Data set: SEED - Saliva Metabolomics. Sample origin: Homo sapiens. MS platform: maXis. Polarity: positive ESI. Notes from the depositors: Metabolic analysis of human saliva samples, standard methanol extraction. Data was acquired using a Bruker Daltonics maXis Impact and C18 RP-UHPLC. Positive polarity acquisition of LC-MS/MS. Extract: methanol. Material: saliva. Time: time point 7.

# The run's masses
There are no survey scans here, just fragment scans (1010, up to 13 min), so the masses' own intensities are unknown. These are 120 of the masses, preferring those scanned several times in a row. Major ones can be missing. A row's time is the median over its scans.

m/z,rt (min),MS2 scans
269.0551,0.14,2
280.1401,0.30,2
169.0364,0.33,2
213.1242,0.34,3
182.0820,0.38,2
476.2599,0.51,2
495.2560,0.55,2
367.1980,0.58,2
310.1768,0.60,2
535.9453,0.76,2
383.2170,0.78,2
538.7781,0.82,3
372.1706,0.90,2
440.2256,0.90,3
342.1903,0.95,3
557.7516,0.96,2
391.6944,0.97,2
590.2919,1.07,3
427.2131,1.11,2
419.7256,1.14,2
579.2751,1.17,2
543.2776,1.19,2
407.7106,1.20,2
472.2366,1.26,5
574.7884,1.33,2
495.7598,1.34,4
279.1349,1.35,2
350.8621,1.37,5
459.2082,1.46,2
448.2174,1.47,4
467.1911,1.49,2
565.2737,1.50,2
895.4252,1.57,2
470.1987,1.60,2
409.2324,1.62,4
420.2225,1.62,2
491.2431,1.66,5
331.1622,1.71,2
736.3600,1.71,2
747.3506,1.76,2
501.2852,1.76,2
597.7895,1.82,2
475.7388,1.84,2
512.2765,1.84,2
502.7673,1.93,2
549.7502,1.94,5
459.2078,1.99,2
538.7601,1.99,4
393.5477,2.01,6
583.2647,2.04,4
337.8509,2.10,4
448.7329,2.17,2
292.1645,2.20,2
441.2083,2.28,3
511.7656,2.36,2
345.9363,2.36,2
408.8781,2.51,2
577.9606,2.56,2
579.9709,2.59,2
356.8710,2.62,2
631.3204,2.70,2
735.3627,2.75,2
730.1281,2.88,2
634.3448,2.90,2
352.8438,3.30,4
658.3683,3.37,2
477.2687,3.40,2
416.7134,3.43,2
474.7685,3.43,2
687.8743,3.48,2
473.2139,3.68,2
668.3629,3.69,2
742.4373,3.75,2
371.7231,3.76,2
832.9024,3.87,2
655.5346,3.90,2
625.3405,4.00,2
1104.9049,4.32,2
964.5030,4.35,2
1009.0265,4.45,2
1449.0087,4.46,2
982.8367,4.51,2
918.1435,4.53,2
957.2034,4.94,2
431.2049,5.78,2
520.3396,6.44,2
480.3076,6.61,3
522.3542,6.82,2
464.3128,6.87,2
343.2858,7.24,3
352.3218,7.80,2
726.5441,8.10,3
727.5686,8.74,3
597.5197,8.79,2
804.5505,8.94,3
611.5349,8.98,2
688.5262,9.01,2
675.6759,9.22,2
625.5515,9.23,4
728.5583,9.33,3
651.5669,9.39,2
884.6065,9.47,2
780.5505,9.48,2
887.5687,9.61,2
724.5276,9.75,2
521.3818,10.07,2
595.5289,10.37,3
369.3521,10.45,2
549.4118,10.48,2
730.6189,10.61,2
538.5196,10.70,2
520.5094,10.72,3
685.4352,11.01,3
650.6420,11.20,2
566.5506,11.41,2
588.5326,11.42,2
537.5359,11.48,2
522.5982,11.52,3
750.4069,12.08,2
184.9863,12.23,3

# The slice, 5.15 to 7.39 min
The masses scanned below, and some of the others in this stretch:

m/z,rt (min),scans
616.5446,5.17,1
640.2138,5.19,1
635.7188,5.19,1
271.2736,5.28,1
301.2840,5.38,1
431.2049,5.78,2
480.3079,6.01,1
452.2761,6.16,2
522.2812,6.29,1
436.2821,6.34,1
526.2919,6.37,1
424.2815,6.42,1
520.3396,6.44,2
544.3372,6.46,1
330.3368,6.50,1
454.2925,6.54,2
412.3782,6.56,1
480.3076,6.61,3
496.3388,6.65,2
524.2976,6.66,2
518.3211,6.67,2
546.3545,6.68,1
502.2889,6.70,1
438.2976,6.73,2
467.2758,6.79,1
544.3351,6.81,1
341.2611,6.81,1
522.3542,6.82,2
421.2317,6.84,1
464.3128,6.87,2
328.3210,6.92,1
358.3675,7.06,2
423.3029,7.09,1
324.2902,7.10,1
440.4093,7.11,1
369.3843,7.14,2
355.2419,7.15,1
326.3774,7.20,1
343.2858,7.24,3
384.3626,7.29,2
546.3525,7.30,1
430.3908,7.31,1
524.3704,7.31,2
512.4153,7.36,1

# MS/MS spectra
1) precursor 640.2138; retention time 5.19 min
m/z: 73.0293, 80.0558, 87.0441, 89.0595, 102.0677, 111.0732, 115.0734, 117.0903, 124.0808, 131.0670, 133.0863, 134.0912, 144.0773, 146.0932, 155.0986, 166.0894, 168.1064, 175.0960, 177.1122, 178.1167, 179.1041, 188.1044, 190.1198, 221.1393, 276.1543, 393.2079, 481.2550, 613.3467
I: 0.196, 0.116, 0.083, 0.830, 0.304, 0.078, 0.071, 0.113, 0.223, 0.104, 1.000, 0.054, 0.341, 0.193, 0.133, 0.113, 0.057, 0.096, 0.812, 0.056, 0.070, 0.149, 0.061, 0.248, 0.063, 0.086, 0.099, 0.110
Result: Fragments with one fitting formula: 89.0595 C4H9O2+, 87.0441 C4H7O2+, 73.0293 C3H5O2+.

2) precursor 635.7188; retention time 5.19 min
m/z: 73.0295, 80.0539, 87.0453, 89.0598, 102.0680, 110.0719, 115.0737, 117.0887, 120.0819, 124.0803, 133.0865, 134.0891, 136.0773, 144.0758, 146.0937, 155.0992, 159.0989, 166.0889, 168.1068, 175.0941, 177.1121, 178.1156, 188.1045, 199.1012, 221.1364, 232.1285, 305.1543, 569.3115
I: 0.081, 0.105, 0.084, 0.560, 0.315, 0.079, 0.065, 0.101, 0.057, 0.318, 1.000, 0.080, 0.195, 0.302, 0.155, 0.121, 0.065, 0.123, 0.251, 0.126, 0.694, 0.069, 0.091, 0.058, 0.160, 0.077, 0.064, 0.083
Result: Fragments with one fitting formula: 136.0773 C8H10NO+, 120.0819 C8H10N+, 89.0598 C4H9O2+, 87.0453 C4H7O2+, 73.0295 C3H5O2+.

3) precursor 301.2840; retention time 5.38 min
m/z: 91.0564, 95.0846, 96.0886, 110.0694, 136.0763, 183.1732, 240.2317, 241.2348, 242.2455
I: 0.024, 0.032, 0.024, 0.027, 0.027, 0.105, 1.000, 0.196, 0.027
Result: [M+H]+ of C17H36N2O2; probably lauramidopropyl dimethylamine oxide, CCCCCCCCCCCC(=O)NCCC[N+](C)(C)[O-] or a near isomer. (p = 0.76).
Annotated peaks: 240.2317 C15H30NO+

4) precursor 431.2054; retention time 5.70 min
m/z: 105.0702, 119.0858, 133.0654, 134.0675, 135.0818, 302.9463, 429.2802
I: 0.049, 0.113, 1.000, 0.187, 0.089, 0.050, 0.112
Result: Ion C24H31O7+, likely [M+H]+ of C24H30O7; structure open. (p = 0.86). Class: Benzene and substituted derivatives. A better scan would help confirm this.
Annotated peaks: 105.0702 C8H9+ | 119.0858 C9H11+ | 133.0654 C9H9O+ | 135.0818 C9H11O+

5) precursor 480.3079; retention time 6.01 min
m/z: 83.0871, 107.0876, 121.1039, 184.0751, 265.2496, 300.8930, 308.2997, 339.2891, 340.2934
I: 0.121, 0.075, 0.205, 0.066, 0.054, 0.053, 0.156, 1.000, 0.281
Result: Ion formula C23H47NO7P+; adduct and structure open. (p = 0.97). Class: Glycerophospholipids. A better scan would help confirm this.
Annotated peaks: 83.0871 C6H11+ | 339.2891 C21H39O3+

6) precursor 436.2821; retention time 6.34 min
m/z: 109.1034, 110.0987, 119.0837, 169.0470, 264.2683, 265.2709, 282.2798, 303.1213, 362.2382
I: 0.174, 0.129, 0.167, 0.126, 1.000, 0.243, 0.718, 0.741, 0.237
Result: Tentative composition C21H43NO6P+.

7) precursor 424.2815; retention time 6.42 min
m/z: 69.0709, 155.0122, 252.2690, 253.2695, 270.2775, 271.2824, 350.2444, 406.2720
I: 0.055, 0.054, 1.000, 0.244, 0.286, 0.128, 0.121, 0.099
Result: Ion C20H43NO6P+, likely [M+H]+ of C20H42NO6P; structure open. (p = 0.89). Class: Glycerophospholipids.
Annotated peaks: 69.0709 C5H9+ | 252.2690 C17H34N+ | 350.2444 C17H37NO4P+ | 406.2720 C20H41NO5P+

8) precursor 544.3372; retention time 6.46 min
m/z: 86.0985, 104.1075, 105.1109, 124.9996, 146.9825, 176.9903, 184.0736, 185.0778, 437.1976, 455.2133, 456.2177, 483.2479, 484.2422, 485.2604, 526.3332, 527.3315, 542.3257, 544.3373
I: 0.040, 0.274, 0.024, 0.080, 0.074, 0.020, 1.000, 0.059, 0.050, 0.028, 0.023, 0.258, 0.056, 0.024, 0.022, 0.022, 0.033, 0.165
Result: Likely the lipid LPC 20:4 (C28H50NO7P, [M+H]+). (p = 0.72).
Annotated peaks: 104.1075 C5H14NO+ | 124.9996 C2H6O4P+ | 184.0736 C5H15NO4P+ | 544.3373 C28H51NO7P+ (precursor)

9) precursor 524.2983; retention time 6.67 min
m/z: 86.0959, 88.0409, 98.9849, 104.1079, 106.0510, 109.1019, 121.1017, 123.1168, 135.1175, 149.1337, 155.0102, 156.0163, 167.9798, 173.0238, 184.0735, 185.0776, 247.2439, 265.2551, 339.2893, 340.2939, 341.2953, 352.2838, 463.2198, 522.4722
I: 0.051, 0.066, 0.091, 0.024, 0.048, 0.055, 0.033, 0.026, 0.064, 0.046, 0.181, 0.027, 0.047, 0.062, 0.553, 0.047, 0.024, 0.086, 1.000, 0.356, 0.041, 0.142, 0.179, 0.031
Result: Tentatively the lipid LPS 18:1 (C24H46NO9P, [M+H]+). (p = 0.65).
Annotated peaks: 86.0959 C5H12N+ | 88.0409 C3H6NO2+ | 98.9849 H4O4P+ | 106.0510 C3H8NO3+ | 109.1019 C8H13+ | 135.1175 C10H15+ | 149.1337 C11H17+ | 155.0102 C3H8O5P+ | 184.0735 C5H15NO4P+ | 265.2551 C18H33O+ | 339.2893 C21H39O3+ | 352.2838 C21H38NO3+

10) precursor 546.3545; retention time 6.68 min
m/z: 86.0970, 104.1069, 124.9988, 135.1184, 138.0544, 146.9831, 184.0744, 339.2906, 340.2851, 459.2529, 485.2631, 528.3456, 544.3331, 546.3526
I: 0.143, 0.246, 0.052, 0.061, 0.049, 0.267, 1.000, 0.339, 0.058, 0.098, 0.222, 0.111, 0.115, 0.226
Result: Ion C28H53NO7P+, likely [M+H]+ of C28H52NO7P; structure open. (p = 0.93).
Annotated peaks: 86.0970 C5H12N+ | 104.1069 C5H14NO+ | 135.1184 C10H15+ | 138.0544 C7H8NO2+ | 184.0744 C5H15NO4P+ | 339.2906 C21H39O3+ | 340.2851 C20H38NO3+ | 459.2529 C23H40O7P+ | 528.3456 C28H51NO6P+ | 546.3526 C28H53NO7P+ (precursor)

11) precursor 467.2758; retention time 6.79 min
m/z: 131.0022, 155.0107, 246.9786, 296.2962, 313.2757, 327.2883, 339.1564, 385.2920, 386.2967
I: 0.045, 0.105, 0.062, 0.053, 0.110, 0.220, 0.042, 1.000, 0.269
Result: Tentative composition C22H44O8P+. This ion alone may not settle the call.

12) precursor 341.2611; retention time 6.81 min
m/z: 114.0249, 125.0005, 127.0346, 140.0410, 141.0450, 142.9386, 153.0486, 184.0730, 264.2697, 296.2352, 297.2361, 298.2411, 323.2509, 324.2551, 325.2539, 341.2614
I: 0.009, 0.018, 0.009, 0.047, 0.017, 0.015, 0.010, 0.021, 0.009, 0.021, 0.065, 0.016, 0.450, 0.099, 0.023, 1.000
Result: Tentative composition C19H37N2OS+. (p = 0.50).
Annotated peaks: 297.2361 C17H33N2S+ | 323.2509 C19H35N2S+ | 341.2614 C19H37N2OS+ (precursor)

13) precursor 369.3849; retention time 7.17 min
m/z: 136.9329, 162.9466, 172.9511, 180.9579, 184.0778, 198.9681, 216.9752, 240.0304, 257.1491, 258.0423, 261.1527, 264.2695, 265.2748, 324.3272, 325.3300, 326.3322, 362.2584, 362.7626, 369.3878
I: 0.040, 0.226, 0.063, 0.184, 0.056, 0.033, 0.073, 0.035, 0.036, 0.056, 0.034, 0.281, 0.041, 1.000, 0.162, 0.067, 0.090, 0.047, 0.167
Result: Tentative composition C23H49N2O+. (p = 0.56).
Annotated peaks: 324.3272 C21H42NO+ | 369.3878 C23H49N2O+ (precursor)

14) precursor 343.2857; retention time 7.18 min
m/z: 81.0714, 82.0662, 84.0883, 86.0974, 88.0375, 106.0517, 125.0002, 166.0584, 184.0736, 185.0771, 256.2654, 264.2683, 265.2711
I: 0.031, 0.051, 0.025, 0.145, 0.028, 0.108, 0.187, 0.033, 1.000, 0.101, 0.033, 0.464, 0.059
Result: Fragments with one fitting formula: 86.0974 C5H12N+, 82.0662 C5H8N+. Ranked ion formulas (unconfirmed): C21H35N4+ 0.26.

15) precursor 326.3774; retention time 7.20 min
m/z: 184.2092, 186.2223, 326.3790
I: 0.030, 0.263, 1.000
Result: [M]+ of C22H48N; probably Didecyl-dimethylammonium, CCCCCCCCCC[N+](C)(C)CCCCCCCCCC or a near isomer. A better scan would help confirm this. (p = 0.90).
Annotated peaks: 186.2223 C12H28N+ | 326.3790 C22H48N+ (precursor)

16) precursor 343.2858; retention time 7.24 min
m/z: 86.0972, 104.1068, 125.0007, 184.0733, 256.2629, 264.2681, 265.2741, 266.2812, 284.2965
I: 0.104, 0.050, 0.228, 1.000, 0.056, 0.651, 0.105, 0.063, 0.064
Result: Fragments with one fitting formula: 104.1068 C5H14NO+, 86.0972 C5H12N+.

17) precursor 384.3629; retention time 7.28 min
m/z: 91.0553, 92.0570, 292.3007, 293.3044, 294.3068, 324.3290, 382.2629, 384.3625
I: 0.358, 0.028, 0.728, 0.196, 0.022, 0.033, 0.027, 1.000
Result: Ion C27H46N+, likely [M]+ of C27H46N; structure open. (p = 0.85).
Possible structures for C27H46N [M]+ (probability): 0.20 CCCCCC=CCC=CCCCCCCCC[N+](C)(C)Cc1ccccc1 (in silico) | 0.80 other
Annotated peaks: 91.0553 C7H7+ | 292.3007 C20H38N+ | 384.3625 C27H46N+ (precursor)

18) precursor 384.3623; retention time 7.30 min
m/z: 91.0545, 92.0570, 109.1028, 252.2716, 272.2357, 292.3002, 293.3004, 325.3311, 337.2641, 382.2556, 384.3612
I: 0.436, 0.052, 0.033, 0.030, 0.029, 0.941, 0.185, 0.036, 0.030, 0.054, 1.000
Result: Ion C27H46N+, likely [M]+ of C27H46N; structure open. (p = 0.84).
Possible structures for C27H46N [M]+ (probability): 0.20 CCCCCC=CCC=CCCCCCCCC[N+](C)(C)Cc1ccccc1 (in silico) | 0.80 other
Annotated peaks: 91.0545 C7H7+ | 292.3002 C20H38N+ | 384.3612 C27H46N+ (precursor)

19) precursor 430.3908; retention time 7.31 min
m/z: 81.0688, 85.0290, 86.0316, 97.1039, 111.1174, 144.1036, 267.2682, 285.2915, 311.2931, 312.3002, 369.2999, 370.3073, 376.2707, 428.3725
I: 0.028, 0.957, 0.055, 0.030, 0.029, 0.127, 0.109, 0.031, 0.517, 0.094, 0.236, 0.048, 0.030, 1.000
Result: Tentative composition C25H52NO4+. (p = 0.72).
Annotated peaks: 85.0290 C4H5O2+ | 144.1036 C7H14NO2+ | 267.2682 C18H35O+ | 311.2931 C20H39O2+

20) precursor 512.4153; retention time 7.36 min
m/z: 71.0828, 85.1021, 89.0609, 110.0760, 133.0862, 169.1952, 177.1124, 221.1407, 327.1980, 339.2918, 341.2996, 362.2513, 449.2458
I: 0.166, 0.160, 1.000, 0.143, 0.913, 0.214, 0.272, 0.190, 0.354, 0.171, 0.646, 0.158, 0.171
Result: Tentatively Dodecylheptaglycol, CCCCCCCCCCCCOCCOCCOCCOCCOCCOCCOCCO or a related isomer (C26H54O8, [M+NH4]+). (p = 0.66).
Annotated peaks: 85.1021 C6H13+ | 89.0609 C4H9O2+ | 133.0862 C6H13O3+ | 169.1952 C12H25+ | 177.1124 C8H17O4+ | 221.1407 C10H21O5+

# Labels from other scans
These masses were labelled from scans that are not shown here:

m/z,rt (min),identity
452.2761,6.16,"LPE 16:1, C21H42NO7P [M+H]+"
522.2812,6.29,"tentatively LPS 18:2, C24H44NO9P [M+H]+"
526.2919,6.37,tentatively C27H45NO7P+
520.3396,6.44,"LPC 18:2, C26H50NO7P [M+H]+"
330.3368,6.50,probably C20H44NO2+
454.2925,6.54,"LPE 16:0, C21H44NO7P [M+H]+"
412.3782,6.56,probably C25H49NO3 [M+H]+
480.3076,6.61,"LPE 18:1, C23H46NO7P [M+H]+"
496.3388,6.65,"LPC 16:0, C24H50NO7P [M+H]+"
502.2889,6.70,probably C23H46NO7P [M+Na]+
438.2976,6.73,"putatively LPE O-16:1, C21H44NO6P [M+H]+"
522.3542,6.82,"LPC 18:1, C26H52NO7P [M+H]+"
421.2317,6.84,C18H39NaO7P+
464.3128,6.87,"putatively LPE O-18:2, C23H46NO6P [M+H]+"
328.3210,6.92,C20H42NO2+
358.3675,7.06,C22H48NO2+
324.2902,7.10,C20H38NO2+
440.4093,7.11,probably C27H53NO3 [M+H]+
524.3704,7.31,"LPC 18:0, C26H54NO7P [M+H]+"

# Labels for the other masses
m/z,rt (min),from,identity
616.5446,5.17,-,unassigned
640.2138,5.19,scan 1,unassigned
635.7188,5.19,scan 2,unassigned
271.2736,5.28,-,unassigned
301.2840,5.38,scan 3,"likely lauramidopropyl dimethylamine oxide or an isomer, C17H36N2O2 [M+H]+, usually a lab contaminant"
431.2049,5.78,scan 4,probably C24H30O7 [M+H]+
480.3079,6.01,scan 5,probably C23H47NO7P+
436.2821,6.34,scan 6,tentatively C21H43NO6P+
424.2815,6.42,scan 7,probably C20H42NO6P [M+H]+
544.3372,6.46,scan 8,"likely LPC 20:4, C28H50NO7P [M+H]+"
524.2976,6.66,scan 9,"tentatively LPS 18:1, C24H46NO9P [M+H]+"
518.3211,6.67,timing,probably [M+Na]+ of the molecule that gives 496.3388 (LPC 16:0)
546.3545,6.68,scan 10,probably C28H52NO7P [M+H]+
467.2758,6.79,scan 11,tentatively C22H44O8P+
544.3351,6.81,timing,probably [M+Na]+ of the molecule that gives 522.3542 (LPC 18:1)
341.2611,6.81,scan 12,tentatively C19H37N2OS+
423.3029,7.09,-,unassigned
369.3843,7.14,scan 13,tentatively C23H49N2O+
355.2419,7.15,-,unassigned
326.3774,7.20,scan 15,"likely Didecyl-dimethylammonium or an isomer, C22H48N [M]+, usually a lab contaminant"
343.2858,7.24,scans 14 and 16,unassigned
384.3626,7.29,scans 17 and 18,probably C27H46N [M]+
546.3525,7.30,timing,probably [M+Na]+ of the molecule that gives 524.3704 (LPC 18:0)
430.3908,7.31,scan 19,tentatively C25H52NO4+
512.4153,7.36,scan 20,"tentatively Dodecylheptaglycol or an isomer, C26H54O8 [M+NH4]+, usually a lab contaminant"

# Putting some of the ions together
- At 6.65 min, 2 masses probably come from one molecule, LPC 16:0 (C24H50NO7P): 496.3388 [M+H]+ and 518.3211 [M+Na]+.
- At 6.82 min, 2 masses probably come from one molecule, LPC 18:1 (C26H52NO7P): 522.3542 [M+H]+ and 544.3351 [M+Na]+.
- At 7.31 min, 2 masses probably come from one molecule, LPC 18:0 (C26H54NO7P): 524.3704 [M+H]+ and 546.3525 [M+Na]+.